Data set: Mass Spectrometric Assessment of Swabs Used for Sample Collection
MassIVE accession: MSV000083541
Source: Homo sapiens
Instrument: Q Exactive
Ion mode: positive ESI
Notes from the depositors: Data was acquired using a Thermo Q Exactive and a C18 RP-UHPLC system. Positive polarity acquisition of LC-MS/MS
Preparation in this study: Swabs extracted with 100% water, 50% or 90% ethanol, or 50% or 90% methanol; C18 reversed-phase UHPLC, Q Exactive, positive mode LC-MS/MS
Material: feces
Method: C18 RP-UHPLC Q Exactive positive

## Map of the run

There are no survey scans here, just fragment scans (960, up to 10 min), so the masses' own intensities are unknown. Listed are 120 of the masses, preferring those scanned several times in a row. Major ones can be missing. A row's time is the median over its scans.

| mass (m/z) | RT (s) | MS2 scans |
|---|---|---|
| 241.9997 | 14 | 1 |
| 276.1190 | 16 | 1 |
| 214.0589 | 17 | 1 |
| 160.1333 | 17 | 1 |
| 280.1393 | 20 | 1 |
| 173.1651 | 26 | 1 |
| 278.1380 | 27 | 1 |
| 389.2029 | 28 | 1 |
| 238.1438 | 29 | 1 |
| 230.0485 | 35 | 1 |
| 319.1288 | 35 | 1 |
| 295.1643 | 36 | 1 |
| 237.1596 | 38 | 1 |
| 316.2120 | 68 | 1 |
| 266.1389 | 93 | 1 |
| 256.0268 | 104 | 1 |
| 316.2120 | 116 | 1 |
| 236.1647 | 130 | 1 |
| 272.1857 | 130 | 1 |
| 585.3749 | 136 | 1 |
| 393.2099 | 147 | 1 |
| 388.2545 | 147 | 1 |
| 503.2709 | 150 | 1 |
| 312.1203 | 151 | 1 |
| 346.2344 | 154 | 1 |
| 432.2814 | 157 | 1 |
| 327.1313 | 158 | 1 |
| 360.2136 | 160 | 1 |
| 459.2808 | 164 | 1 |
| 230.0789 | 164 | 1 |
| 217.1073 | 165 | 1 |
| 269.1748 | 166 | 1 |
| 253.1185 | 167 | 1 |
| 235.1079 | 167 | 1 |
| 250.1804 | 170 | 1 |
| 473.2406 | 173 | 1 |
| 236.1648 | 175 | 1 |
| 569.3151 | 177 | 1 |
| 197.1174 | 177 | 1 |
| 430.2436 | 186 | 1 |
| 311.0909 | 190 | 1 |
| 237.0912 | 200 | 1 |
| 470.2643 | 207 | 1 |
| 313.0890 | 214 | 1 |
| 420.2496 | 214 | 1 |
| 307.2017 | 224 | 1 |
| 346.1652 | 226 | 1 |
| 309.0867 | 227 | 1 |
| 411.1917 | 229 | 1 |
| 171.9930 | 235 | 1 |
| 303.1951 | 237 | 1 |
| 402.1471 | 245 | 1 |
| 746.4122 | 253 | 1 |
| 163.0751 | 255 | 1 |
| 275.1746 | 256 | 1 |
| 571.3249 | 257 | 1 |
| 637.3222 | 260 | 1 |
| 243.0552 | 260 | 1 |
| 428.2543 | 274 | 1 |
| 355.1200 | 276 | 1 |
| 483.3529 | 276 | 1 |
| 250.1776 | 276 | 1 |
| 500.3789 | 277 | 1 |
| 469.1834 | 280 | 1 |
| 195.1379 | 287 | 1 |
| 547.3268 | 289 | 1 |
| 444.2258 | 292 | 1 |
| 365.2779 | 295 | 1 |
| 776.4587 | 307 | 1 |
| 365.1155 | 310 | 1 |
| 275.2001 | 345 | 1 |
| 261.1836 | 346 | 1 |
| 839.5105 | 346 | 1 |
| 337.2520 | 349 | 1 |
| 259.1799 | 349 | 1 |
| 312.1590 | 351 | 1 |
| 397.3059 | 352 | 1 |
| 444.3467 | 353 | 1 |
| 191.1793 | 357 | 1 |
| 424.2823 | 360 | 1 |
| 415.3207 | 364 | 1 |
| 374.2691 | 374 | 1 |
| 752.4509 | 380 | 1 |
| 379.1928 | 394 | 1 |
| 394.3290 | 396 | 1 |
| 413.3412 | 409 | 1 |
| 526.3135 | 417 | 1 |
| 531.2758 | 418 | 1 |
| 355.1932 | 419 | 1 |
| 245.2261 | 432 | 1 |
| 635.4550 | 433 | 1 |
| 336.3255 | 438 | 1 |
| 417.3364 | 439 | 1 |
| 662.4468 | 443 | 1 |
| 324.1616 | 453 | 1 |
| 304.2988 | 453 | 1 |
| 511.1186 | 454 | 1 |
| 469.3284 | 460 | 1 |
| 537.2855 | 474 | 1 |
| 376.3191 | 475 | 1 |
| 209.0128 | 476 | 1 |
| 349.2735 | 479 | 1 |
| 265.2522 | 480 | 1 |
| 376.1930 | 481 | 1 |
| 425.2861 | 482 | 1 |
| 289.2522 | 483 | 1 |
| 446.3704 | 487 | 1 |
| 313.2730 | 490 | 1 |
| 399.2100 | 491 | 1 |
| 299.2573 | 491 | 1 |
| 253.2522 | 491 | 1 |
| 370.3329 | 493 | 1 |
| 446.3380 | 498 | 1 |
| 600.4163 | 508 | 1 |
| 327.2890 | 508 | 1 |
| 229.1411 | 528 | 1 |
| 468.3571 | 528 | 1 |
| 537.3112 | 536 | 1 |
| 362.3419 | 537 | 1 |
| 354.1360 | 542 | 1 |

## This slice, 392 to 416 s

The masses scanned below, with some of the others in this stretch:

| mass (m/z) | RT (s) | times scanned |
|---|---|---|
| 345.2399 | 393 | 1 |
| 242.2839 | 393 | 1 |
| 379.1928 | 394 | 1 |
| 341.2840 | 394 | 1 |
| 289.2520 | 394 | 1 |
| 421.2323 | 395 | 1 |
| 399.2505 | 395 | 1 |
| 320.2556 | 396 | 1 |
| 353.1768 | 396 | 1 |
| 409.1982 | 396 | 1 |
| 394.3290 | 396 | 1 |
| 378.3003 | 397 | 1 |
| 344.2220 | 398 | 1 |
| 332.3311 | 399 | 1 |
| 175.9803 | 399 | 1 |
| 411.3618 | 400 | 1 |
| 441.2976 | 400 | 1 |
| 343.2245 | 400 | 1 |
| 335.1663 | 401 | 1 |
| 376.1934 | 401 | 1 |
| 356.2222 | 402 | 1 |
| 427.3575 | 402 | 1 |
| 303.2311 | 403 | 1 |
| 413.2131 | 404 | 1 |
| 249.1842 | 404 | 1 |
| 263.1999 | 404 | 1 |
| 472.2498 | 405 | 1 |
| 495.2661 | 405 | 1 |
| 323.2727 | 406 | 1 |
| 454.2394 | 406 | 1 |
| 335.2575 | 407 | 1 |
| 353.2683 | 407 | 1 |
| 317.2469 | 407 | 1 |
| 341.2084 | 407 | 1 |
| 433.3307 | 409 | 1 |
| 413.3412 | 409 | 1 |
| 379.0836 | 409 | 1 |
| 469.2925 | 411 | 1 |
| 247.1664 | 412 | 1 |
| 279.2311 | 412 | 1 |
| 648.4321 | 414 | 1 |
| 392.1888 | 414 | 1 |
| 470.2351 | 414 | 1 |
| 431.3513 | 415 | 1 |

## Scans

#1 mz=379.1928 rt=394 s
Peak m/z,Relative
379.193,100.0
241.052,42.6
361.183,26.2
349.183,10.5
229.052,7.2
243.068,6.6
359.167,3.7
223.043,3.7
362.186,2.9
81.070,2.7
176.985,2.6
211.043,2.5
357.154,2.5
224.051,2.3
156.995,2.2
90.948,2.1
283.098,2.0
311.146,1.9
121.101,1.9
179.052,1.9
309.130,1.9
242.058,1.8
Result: Tentative composition C22H24FN4O+.
Peak formulas, by exact mass:
- m/z 379.193 C22H24FN4O+ precursor
- m/z 361.183 C22H22FN4+ (loss of H2O)
- m/z 349.183 C21H22FN4+ (loss of CH2O)
- m/z 283.098 C15H12FN4O+ (loss of C7H12)
- m/z 243.068 C12H8FN4O+ (loss of C10H16)
- m/z 241.052 C12H6FN4O+ (loss of C10H18)
- m/z 229.052 C11H6FN4O+ (loss of C11H18)
- m/z 224.051 C14H7FNO+ (loss of C8H17N3)
- m/z 81.070 C6H9+

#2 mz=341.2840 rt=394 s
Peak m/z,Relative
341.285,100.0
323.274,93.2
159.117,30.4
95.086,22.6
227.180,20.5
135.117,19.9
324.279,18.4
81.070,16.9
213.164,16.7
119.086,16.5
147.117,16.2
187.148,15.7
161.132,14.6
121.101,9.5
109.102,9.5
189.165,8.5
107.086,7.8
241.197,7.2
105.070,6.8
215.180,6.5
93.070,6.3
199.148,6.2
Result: Composition C24H37O+; not identified further. Class: Steroids and steroid derivatives.
Peak formulas, by exact mass:
- m/z 341.285 C24H37O+ precursor
- m/z 323.274 C24H35+ (loss of H2O)
- m/z 241.197 C18H25+ (loss of C6H12O)
- m/z 227.180 C17H23+ (loss of C7H14O)
- m/z 215.180 C16H23+ (loss of C8H14O)
- m/z 213.164 C16H21+ (loss of C8H16O)
- m/z 199.148 C15H19+ (loss of C9H18O)
- m/z 189.165 C14H21+ (loss of C10H16O)
- m/z 187.148 C14H19+ (loss of C10H18O)
- m/z 161.132 C12H17+ (loss of C12H20O)
- m/z 159.117 C12H15+ (loss of C12H22O)
- m/z 147.117 C11H15+ (loss of C13H22O)
- m/z 135.117 C10H15+
- m/z 121.101 C9H13+
- m/z 119.086 C9H11+
- m/z 109.102 C8H13+
- m/z 107.086 C8H11+
- m/z 105.070 C8H9+
- m/z 95.086 C7H11+
- m/z 93.070 C7H9+
- m/z 81.070 C6H9+

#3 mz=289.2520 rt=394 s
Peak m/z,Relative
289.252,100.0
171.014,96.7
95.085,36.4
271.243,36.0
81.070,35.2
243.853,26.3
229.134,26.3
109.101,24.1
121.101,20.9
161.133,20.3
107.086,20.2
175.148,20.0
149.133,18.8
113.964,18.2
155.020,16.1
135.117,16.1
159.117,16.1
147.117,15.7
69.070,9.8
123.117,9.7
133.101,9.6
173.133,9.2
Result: Composition C20H33O+; not identified further.
Peak formulas, by exact mass:
- m/z 289.252 C20H33O+ precursor
- m/z 271.243 C20H31+ (loss of H2O)
- m/z 175.148 C13H19+ (loss of C7H14O)
- m/z 173.133 C13H17+ (loss of C7H16O)
- m/z 161.133 C12H17+ (loss of C8H16O)
- m/z 159.117 C12H15+ (loss of C8H18O)
- m/z 149.133 C11H17+ (loss of C9H16O)
- m/z 147.117 C11H15+ (loss of C9H18O)
- m/z 135.117 C10H15+ (loss of C10H18O)
- m/z 133.101 C10H13+ (loss of C10H20O)
- m/z 123.117 C9H15+ (loss of C11H18O)
- m/z 121.101 C9H13+ (loss of C11H20O)
- m/z 109.101 C8H13+ (loss of C12H20O)
- m/z 107.086 C8H11+ (loss of C12H22O)
- m/z 95.085 C7H11+ (loss of C13H22O)
- m/z 81.070 C6H9+
- m/z 69.070 C5H9+
Candidates for C20H32O [M+H]+, with the chance of each:
- Ethylestrenol, CCC1(O)CCC2C3CCC4=CCCCC4C3CCC21C 0.27
- other 0.73

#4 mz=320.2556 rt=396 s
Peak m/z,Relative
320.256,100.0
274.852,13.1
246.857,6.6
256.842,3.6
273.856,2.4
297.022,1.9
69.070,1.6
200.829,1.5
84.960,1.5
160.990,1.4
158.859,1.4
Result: Composition C18H35NNaO2+; not identified further. Another ion of the same compound would help confirm this.

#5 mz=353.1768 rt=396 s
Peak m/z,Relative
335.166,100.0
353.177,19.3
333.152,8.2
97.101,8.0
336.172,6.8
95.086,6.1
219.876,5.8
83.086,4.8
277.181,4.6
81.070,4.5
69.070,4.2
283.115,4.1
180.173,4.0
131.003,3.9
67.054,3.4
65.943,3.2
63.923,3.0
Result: Formula candidates: C19H29O4S+, score 0.19. Losses from the precursor: H2O to 335.166. Small ions: 97.101 C7H13+, 95.086 C7H11+.

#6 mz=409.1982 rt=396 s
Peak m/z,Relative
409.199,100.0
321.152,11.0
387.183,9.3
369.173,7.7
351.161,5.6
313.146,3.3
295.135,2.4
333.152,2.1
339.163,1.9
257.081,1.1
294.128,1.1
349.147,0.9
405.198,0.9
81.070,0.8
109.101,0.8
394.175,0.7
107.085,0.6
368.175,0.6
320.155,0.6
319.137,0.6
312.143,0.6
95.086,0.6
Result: Small ions: 109.101 C8H13+, 107.085 C8H11+, 95.086 C7H11+, 81.070 C6H9+.

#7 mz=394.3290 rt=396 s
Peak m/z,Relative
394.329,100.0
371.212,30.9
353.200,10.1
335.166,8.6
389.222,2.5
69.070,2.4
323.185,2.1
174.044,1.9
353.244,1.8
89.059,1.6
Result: Small ions: 89.059 C4H9O2+, 69.070 C5H9+.

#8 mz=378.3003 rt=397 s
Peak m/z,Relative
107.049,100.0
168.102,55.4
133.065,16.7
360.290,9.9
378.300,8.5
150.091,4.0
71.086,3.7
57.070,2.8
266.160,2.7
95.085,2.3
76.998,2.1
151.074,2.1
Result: Composition C23H40NO3+; not identified further.
Peak formulas, by exact mass:
- m/z 378.300 C23H40NO3+ precursor
- m/z 360.290 C23H38NO2+ (loss of H2O)
- m/z 168.102 C9H14NO2+
- m/z 150.091 C9H12NO+
- m/z 133.065 C9H9O+
- m/z 107.049 C7H7O+

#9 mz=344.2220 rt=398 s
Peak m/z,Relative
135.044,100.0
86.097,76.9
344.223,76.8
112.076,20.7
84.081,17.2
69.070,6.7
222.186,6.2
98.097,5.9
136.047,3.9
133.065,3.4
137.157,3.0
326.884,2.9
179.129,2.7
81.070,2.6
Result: Putatively Piperolein B (C21H29NO3, [M+H]+): O=C(CCCCCCC=Cc1ccc2c(c1)OCO2)N1CCCCC1.
Peak formulas, by exact mass:
- m/z 344.223 C21H30NO3+ precursor
- m/z 222.186 C14H24NO+ (loss of C7H6O2)
- m/z 135.044 C8H7O2+
- m/z 112.076 C6H10NO+
- m/z 98.097 C6H12N+
- m/z 86.097 C5H12N+
- m/z 84.081 C5H10N+ tetrahydropyridinium (piperidine type)
- m/z 69.070 C5H9+

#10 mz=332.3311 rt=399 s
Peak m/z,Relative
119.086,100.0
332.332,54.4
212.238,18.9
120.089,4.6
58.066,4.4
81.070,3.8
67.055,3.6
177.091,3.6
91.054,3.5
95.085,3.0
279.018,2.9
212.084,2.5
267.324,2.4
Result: Composition C23H42N+; not identified further.
Peak formulas, by exact mass:
- m/z 332.332 C23H42N+ precursor
- m/z 212.238 C14H30N+ (loss of C9H12)
- m/z 119.086 C9H11+
- m/z 58.066 C3H8N+

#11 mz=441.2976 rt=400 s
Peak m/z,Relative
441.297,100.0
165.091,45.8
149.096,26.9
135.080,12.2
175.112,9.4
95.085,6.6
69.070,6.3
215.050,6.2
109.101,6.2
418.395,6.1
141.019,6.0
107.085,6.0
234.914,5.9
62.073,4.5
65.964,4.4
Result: Formula candidates: C21H46O7P+, score 0.48; C28H41O4+, score 0.17; C23H41N2O6+, score 0.10. Small ions: 149.096 C10H13O+, 109.101 C8H13+, 107.085 C8H11+, 95.085 C7H11+, 69.070 C5H9+.

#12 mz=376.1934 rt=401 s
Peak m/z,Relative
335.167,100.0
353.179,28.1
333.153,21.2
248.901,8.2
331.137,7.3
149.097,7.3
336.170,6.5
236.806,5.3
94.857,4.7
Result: Formula candidates: C21H30NO3S+, score 0.57. Top candidate: [M+H]+ of C21H29NO3S. If C21H30NO3S+: fragments: 335.167 C19H27O3S+, 333.153 C19H25O3S+, 331.137 C19H23O3S+, 149.097 C10H13O+.

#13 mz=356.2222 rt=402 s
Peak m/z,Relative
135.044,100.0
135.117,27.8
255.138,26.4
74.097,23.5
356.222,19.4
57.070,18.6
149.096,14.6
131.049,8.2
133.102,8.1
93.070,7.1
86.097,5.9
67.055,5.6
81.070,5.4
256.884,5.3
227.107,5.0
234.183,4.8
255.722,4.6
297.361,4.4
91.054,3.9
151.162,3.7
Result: Composition C22H30NO3+; not identified further.
Peak formulas, by exact mass:
- m/z 356.222 C22H30NO3+ precursor
- m/z 255.138 C17H19O2+ (loss of C5H11NO)
- m/z 227.107 C15H15O2+ (loss of C7H15NO)
- m/z 149.096 C10H13O+
- m/z 135.117 C10H15+
- m/z 135.044 C8H7O2+
- m/z 133.102 C10H13+
- m/z 131.049 C9H7O+
- m/z 93.070 C7H9+
- m/z 86.097 C5H12N+
- m/z 81.070 C6H9+
- m/z 74.097 C4H12N+
- m/z 67.055 C5H7+
- m/z 57.070 C4H9+

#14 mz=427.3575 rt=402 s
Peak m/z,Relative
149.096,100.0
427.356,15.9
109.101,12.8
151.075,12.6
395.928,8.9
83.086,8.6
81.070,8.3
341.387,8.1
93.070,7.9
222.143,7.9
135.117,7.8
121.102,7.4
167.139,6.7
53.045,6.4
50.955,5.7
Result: Tentative composition C29H47O2+.
Peak formulas, by exact mass:
- m/z 427.356 C29H47O2+ precursor
- m/z 151.075 C9H11O2+
- m/z 149.096 C10H13O+
- m/z 135.117 C10H15+
- m/z 121.102 C9H13+
- m/z 109.101 C8H13+
- m/z 93.070 C7H9+
- m/z 83.086 C6H11+
- m/z 81.070 C6H9+
Candidates for C29H46O2 [M+H]+, with the chance of each:
- Cholesta-3,5-dien-3-ol acetate, CC(=O)OC1=CC2=CCC3C(CCC4(C)C(C(C)CCCC(C)C)CCC34)C2(C)CC1 0.26
- CC(C)=CCCC(C)=CCCC(C)=CCCC1(C)CCC2=C(C)C(O)C(C)C(C)=C2O1 0.11
- CC(=O)OC1=CCC2(C)C(=C1)CCC1C2CCC2(C)C(C(C)CCCC(C)C)CCC12 0.10
- CC(=O)OC1=CC2CCC3C(CCC4(C)C(C(C)CCCC(C)C)CCC34)C2(C)C=C1 0.08
- CC(C)=CCCC(C)=CCCC(C)=CCCC1(C)CCC2=C(O1)C(C)=C(C)C(O)C2C 0.07
- other 0.38

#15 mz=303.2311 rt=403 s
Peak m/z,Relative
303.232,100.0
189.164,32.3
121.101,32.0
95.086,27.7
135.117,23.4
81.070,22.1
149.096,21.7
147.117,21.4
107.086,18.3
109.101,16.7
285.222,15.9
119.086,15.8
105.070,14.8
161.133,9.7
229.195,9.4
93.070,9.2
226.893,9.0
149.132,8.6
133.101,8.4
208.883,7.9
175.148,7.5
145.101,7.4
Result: Composition C20H31O2+; not identified further.
Peak formulas, by exact mass:
- m/z 303.232 C20H31O2+ precursor
- m/z 285.222 C20H29O+ (loss of H2O)
- m/z 229.195 C17H25+ (loss of C3H6O2)
- m/z 189.164 C14H21+ (loss of C6H10O2)
- m/z 175.148 C13H19+ (loss of C7H12O2)
- m/z 161.133 C12H17+ (loss of C8H14O2)
- m/z 149.132 C11H17+ (loss of C9H14O2)
- m/z 149.096 C10H13O+ (loss of C10H18O)
- m/z 147.117 C11H15+ (loss of C9H16O2)
- m/z 145.101 C11H13+ (loss of C9H18O2)
- m/z 135.117 C10H15+ (loss of C10H16O2)
- m/z 133.101 C10H13+ (loss of C10H18O2)
- m/z 121.101 C9H13+ (loss of C11H18O2)
- m/z 119.086 C9H11+ (loss of C11H20O2)
- m/z 109.101 C8H13+ (loss of C12H18O2)
- m/z 107.086 C8H11+ (loss of C12H20O2)
- m/z 105.070 C8H9+ (loss of C12H22O2)
- m/z 95.086 C7H11+
- m/z 93.070 C7H9+
- m/z 81.070 C6H9+

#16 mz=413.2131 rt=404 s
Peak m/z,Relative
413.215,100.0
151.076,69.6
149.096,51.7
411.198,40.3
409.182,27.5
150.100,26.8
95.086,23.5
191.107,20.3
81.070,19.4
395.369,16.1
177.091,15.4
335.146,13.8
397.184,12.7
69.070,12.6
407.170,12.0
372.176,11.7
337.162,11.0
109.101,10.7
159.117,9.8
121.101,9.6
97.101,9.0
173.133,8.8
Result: Formula candidates: C16H33N2O10+, score 0.10. Small ions: 173.133 C13H17+, 159.117 C12H15+, 121.101 C9H13+, 109.101 C8H13+, 97.101 C7H13+, 95.086 C7H11+, 81.070 C6H9+, 69.070 C5H9+.

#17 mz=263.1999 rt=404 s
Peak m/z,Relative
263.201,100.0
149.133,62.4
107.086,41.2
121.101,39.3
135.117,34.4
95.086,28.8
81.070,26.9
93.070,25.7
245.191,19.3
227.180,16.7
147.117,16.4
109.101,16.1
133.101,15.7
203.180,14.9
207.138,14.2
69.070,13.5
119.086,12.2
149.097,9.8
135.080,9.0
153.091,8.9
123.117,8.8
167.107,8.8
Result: Composition C17H27O2+; not identified further.
Peak formulas, by exact mass:
- m/z 263.201 C17H27O2+ precursor
- m/z 245.191 C17H25O+ (loss of H2O)
- m/z 227.180 C17H23+ (loss of 2 H2O)
- m/z 207.138 C13H19O2+ (loss of C4H8)
- m/z 203.180 C15H23+ (loss of C2H4O2)
- m/z 167.107 C10H15O2+ (loss of C7H12)
- m/z 153.091 C9H13O2+ (loss of C8H14)
- m/z 149.133 C11H17+ (loss of C6H10O2)
- m/z 149.097 C10H13O+ (loss of C7H14O)
- m/z 147.117 C11H15+ (loss of C6H12O2)
- m/z 135.117 C10H15+ (loss of C7H12O2)
- m/z 135.080 C9H11O+ (loss of C8H16O)
- m/z 133.101 C10H13+ (loss of C7H14O2)
- m/z 123.117 C9H15+ (loss of C8H12O2)
- m/z 121.101 C9H13+ (loss of C8H14O2)
- m/z 119.086 C9H11+ (loss of C8H16O2)
- m/z 109.101 C8H13+ (loss of C9H14O2)
- m/z 107.086 C8H11+ (loss of C9H16O2)
- m/z 95.086 C7H11+ (loss of C10H16O2)
- m/z 93.070 C7H9+ (loss of C10H18O2)
- m/z 81.070 C6H9+ (loss of C11H18O2)
- m/z 69.070 C5H9+ (loss of C12H18O2)

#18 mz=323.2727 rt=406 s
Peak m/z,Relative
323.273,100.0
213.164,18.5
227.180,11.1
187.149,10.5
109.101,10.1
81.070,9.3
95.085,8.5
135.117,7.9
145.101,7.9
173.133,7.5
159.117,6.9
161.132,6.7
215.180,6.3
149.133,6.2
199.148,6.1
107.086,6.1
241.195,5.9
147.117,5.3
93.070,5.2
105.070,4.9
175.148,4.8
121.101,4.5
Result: Tentative composition C24H35+. Possibly formed in the source.
Peak formulas, by exact mass:
- m/z 323.273 C24H35+ precursor
- m/z 241.195 C18H25+ (loss of C6H10)
- m/z 227.180 C17H23+ (loss of C7H12)
- m/z 215.180 C16H23+ (loss of C8H12)
- m/z 213.164 C16H21+ (loss of C8H14)
- m/z 199.148 C15H19+ (loss of C9H16)
- m/z 187.149 C14H19+ (loss of C10H16)
- m/z 175.148 C13H19+ (loss of C11H16)
- m/z 173.133 C13H17+ (loss of C11H18)
- m/z 161.132 C12H17+ (loss of C12H18)
- m/z 159.117 C12H15+ (loss of C12H20)
- m/z 149.133 C11H17+ (loss of C13H18)
- m/z 147.117 C11H15+ (loss of C13H20)
- m/z 145.101 C11H13+ (loss of C13H22)
- m/z 135.117 C10H15+ (loss of C14H20)
- m/z 121.101 C9H13+
- m/z 109.101 C8H13+
- m/z 107.086 C8H11+
- m/z 105.070 C8H9+
- m/z 95.085 C7H11+
- m/z 93.070 C7H9+
- m/z 81.070 C6H9+

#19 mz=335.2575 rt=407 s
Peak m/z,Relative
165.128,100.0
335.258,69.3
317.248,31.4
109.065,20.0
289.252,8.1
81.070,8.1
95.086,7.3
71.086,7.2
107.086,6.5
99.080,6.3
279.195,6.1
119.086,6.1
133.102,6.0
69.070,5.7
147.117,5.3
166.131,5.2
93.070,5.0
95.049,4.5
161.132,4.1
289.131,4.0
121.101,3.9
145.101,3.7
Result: Composition C21H35O3+; not identified further.
Peak formulas, by exact mass:
- m/z 335.258 C21H35O3+ precursor
- m/z 317.248 C21H33O2+ (loss of H2O)
- m/z 289.252 C20H33O+ (loss of CH2O2)
- m/z 279.195 C17H27O3+ (loss of C4H8)
- m/z 165.128 C11H17O+ (loss of C10H18O2)
- m/z 161.132 C12H17+ (loss of C9H18O3)
- m/z 147.117 C11H15+ (loss of C10H20O3)
- m/z 133.102 C10H13+
- m/z 119.086 C9H11+
- m/z 109.065 C7H9O+
- m/z 107.086 C8H11+
- m/z 99.080 C6H11O+
- m/z 95.086 C7H11+
- m/z 95.049 C6H7O+
- m/z 93.070 C7H9+
- m/z 81.070 C6H9+
- m/z 71.086 C5H11+
- m/z 69.070 C5H9+

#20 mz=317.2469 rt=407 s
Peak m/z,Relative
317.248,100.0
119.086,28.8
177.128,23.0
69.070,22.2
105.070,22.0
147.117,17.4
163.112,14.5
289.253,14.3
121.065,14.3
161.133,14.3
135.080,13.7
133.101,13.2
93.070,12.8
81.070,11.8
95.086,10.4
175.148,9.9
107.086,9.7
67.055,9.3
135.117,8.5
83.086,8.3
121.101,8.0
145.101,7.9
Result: Composition C21H33O2+; not identified further.
Peak formulas, by exact mass:
- m/z 317.248 C21H33O2+ precursor
- m/z 289.253 C20H33O+ (loss of CO)
- m/z 177.128 C12H17O+ (loss of C9H16O)
- m/z 175.148 C13H19+ (loss of C8H14O2)
- m/z 163.112 C11H15O+ (loss of C10H18O)
- m/z 161.133 C12H17+ (loss of C9H16O2)
- m/z 147.117 C11H15+ (loss of C10H18O2)
- m/z 145.101 C11H13+ (loss of C10H20O2)
- m/z 135.117 C10H15+ (loss of C11H18O2)
- m/z 135.080 C9H11O+ (loss of C12H22O)
- m/z 133.101 C10H13+ (loss of C11H20O2)
- m/z 121.101 C9H13+ (loss of C12H20O2)
- m/z 121.065 C8H9O+ (loss of C13H24O)
- m/z 119.086 C9H11+ (loss of C12H22O2)
- m/z 107.086 C8H11+
- m/z 105.070 C8H9+
- m/z 95.086 C7H11+
- m/z 93.070 C7H9+
- m/z 83.086 C6H11+
- m/z 81.070 C6H9+
- m/z 69.070 C5H9+
- m/z 67.055 C5H7+

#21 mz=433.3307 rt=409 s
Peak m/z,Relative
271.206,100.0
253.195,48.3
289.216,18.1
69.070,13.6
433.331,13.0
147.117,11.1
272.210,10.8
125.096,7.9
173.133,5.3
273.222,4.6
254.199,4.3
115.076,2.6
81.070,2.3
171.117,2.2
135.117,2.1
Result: Composition C27H45O4+; not identified further.
Peak formulas, by exact mass:
- m/z 433.331 C27H45O4+ precursor
- m/z 289.216 C19H29O2+ (loss of C8H16O2)
- m/z 273.222 C19H29O+ (loss of C8H16O3)
- m/z 271.206 C19H27O+ (loss of C8H18O3)
- m/z 173.133 C13H17+
- m/z 147.117 C11H15+
- m/z 125.096 C8H13O+
- m/z 69.070 C5H9+

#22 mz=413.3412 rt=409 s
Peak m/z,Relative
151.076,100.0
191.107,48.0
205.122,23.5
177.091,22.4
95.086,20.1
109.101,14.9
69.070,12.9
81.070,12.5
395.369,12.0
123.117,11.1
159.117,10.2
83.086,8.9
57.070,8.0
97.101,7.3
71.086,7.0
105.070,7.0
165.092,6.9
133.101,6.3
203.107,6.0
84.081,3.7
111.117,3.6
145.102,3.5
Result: [M+H]+ of C28H44O2; a weak lead is CC(C)=CCCC(C)CCCC(C)=CCCC1(C)CCc2cc(O)c(C)c(C)c2O1 or something close to it.
Peak formulas, by exact mass:
- m/z 205.122 C13H17O2+
- m/z 203.107 C13H15O2+
- m/z 191.107 C12H15O2+
- m/z 177.091 C11H13O2+
- m/z 165.092 C10H13O2+
- m/z 159.117 C12H15+
- m/z 151.076 C9H11O2+
- m/z 133.101 C10H13+
- m/z 123.117 C9H15+
- m/z 109.101 C8H13+
- m/z 105.070 C8H9+
- m/z 97.101 C7H13+
- m/z 95.086 C7H11+
- m/z 83.086 C6H11+
- m/z 81.070 C6H9+
- m/z 71.086 C5H11+
- m/z 69.070 C5H9+
- m/z 57.070 C4H9+
Candidates for C28H44O2 [M+H]+, with the chance of each:
- CC(C)=CCCC(C)CCCC(C)=CCCC1(C)CCc2cc(O)c(C)c(C)c2O1 0.20
- CC(=CCCC1(C)CCc2c(C)c(O)cc(C)c2O1)CCC=C(C)CCCC(C)C 0.20
- C=CC(C(C)CCC=C(C)CCCC(C)C)C1(C)CCc2c(C)c(O)cc(C)c2O1 0.03
- other 0.57

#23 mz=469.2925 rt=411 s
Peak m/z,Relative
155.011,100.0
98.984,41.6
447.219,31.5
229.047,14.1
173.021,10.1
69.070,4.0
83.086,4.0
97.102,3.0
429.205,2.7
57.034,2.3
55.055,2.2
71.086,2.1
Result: Probably LPG O-16:1, C22H45O8P, as [M+H]+.
Peak formulas, by exact mass:
- m/z 229.047 C6H14O7P+
- m/z 173.021 C3H10O6P+
- m/z 155.011 C3H8O5P+
- m/z 98.984 H4O4P+
- m/z 69.070 C5H9+

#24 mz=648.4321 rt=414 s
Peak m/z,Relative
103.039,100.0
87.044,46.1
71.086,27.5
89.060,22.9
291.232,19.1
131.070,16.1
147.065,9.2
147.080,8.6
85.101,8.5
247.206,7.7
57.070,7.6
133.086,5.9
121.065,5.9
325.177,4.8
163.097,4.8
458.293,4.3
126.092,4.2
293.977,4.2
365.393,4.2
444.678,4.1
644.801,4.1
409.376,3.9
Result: C33H62NO11+; most likely C33H58O11 as [M+NH4]+. No structure assigned.
Peak formulas, by exact mass:
- m/z 291.232 C19H31O2+
- m/z 247.206 C17H27O+
- m/z 163.097 C7H15O4+
- m/z 147.080 C10H11O+
- m/z 147.065 C6H11O4+
- m/z 133.086 C6H13O3+
- m/z 131.070 C6H11O3+
- m/z 121.065 C8H9O+
- m/z 103.039 C4H7O3+
- m/z 89.060 C4H9O2+
- m/z 87.044 C4H7O2+
- m/z 85.101 C6H13+
- m/z 71.086 C5H11+
- m/z 57.070 C4H9+
Candidates for C33H58O11 [M+NH4]+, with the chance of each:
- CCCCCCCCCc1ccc(OCCOCCOCCOCCOCCOCCOCCOCCOCC(=O)O)cc1 (in silico) 0.11
- CCC(C)CCC(CC)c1ccc(OCCOCCOCCOCCOCCOCCOCCOCCOCC(=O)O)cc1 0.05
- other 0.84

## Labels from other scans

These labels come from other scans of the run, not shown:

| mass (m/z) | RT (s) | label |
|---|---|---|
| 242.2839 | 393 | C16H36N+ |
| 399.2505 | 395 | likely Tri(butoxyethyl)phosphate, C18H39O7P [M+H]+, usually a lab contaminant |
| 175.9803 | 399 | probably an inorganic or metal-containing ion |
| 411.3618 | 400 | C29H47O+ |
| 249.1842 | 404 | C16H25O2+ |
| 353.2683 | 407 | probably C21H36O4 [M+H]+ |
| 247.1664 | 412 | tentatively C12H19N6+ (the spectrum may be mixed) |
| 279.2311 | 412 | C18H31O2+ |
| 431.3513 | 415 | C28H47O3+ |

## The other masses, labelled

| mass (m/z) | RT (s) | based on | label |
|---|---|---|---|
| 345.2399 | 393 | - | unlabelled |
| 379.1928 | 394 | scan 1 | tentatively C22H24FN4O+ |
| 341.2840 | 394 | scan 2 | C24H37O+ |
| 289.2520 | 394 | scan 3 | C20H33O+ |
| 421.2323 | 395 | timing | probably [M+Na]+ of the molecule that gives 399.2505 (likely Tri(butoxyethyl)phosphate), usually a lab contaminant |
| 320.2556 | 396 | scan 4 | probably C18H35NNaO2+ |
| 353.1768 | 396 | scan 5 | unlabelled |
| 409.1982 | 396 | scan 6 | unlabelled |
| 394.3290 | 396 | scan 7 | unlabelled |
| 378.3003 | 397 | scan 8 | C23H40NO3+ |
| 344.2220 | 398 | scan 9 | putatively Piperolein B, C21H29NO3 [M+H]+ |
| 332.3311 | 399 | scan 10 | C23H42N+ |
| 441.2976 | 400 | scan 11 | unlabelled |
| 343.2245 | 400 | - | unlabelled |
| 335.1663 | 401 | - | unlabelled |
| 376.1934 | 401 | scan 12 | unlabelled |
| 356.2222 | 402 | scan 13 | C22H30NO3+ |
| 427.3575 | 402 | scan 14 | tentatively C29H47O2+ |
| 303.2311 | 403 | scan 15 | C20H31O2+ |
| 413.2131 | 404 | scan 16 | unlabelled |
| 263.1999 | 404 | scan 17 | C17H27O2+ |
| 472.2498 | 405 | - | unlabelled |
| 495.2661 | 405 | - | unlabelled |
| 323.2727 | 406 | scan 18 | tentatively C24H35+ |
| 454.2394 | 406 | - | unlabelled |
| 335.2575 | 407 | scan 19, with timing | probably [M+H-H2O]+ of the molecule that gives 353.2683 (C21H36O4) |
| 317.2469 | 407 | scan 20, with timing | probably [M+H-2H2O]+ of the molecule that gives 353.2683 (C21H36O4) |
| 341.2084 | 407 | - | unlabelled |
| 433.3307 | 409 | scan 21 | C27H45O4+ |
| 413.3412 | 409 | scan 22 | tentatively CC(C)=CCCC(C)CCCC(C)=CCCC1(C)CCc2cc(O)c(C)c(C)c2O1 or an isomer, C28H44O2 [M+H]+ |
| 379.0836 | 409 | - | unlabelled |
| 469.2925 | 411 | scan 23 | likely LPG O-16:1, C22H45O8P [M+H]+ |
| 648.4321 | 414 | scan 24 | probably C33H58O11 [M+NH4]+ |
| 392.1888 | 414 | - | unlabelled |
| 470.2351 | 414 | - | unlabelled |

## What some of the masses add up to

- At 395 s, 2 masses probably come from one molecule, likely Tri(butoxyethyl)phosphate (C18H39O7P), usually a lab contaminant: 399.2505 [M+H]+ and 421.2323 [M+Na]+.
- At 407 s, 3 masses probably come from one molecule, C21H36O4: 353.2683 [M+H]+, 335.2575 [M+H-H2O]+ and 317.2469 [M+H-2H2O]+.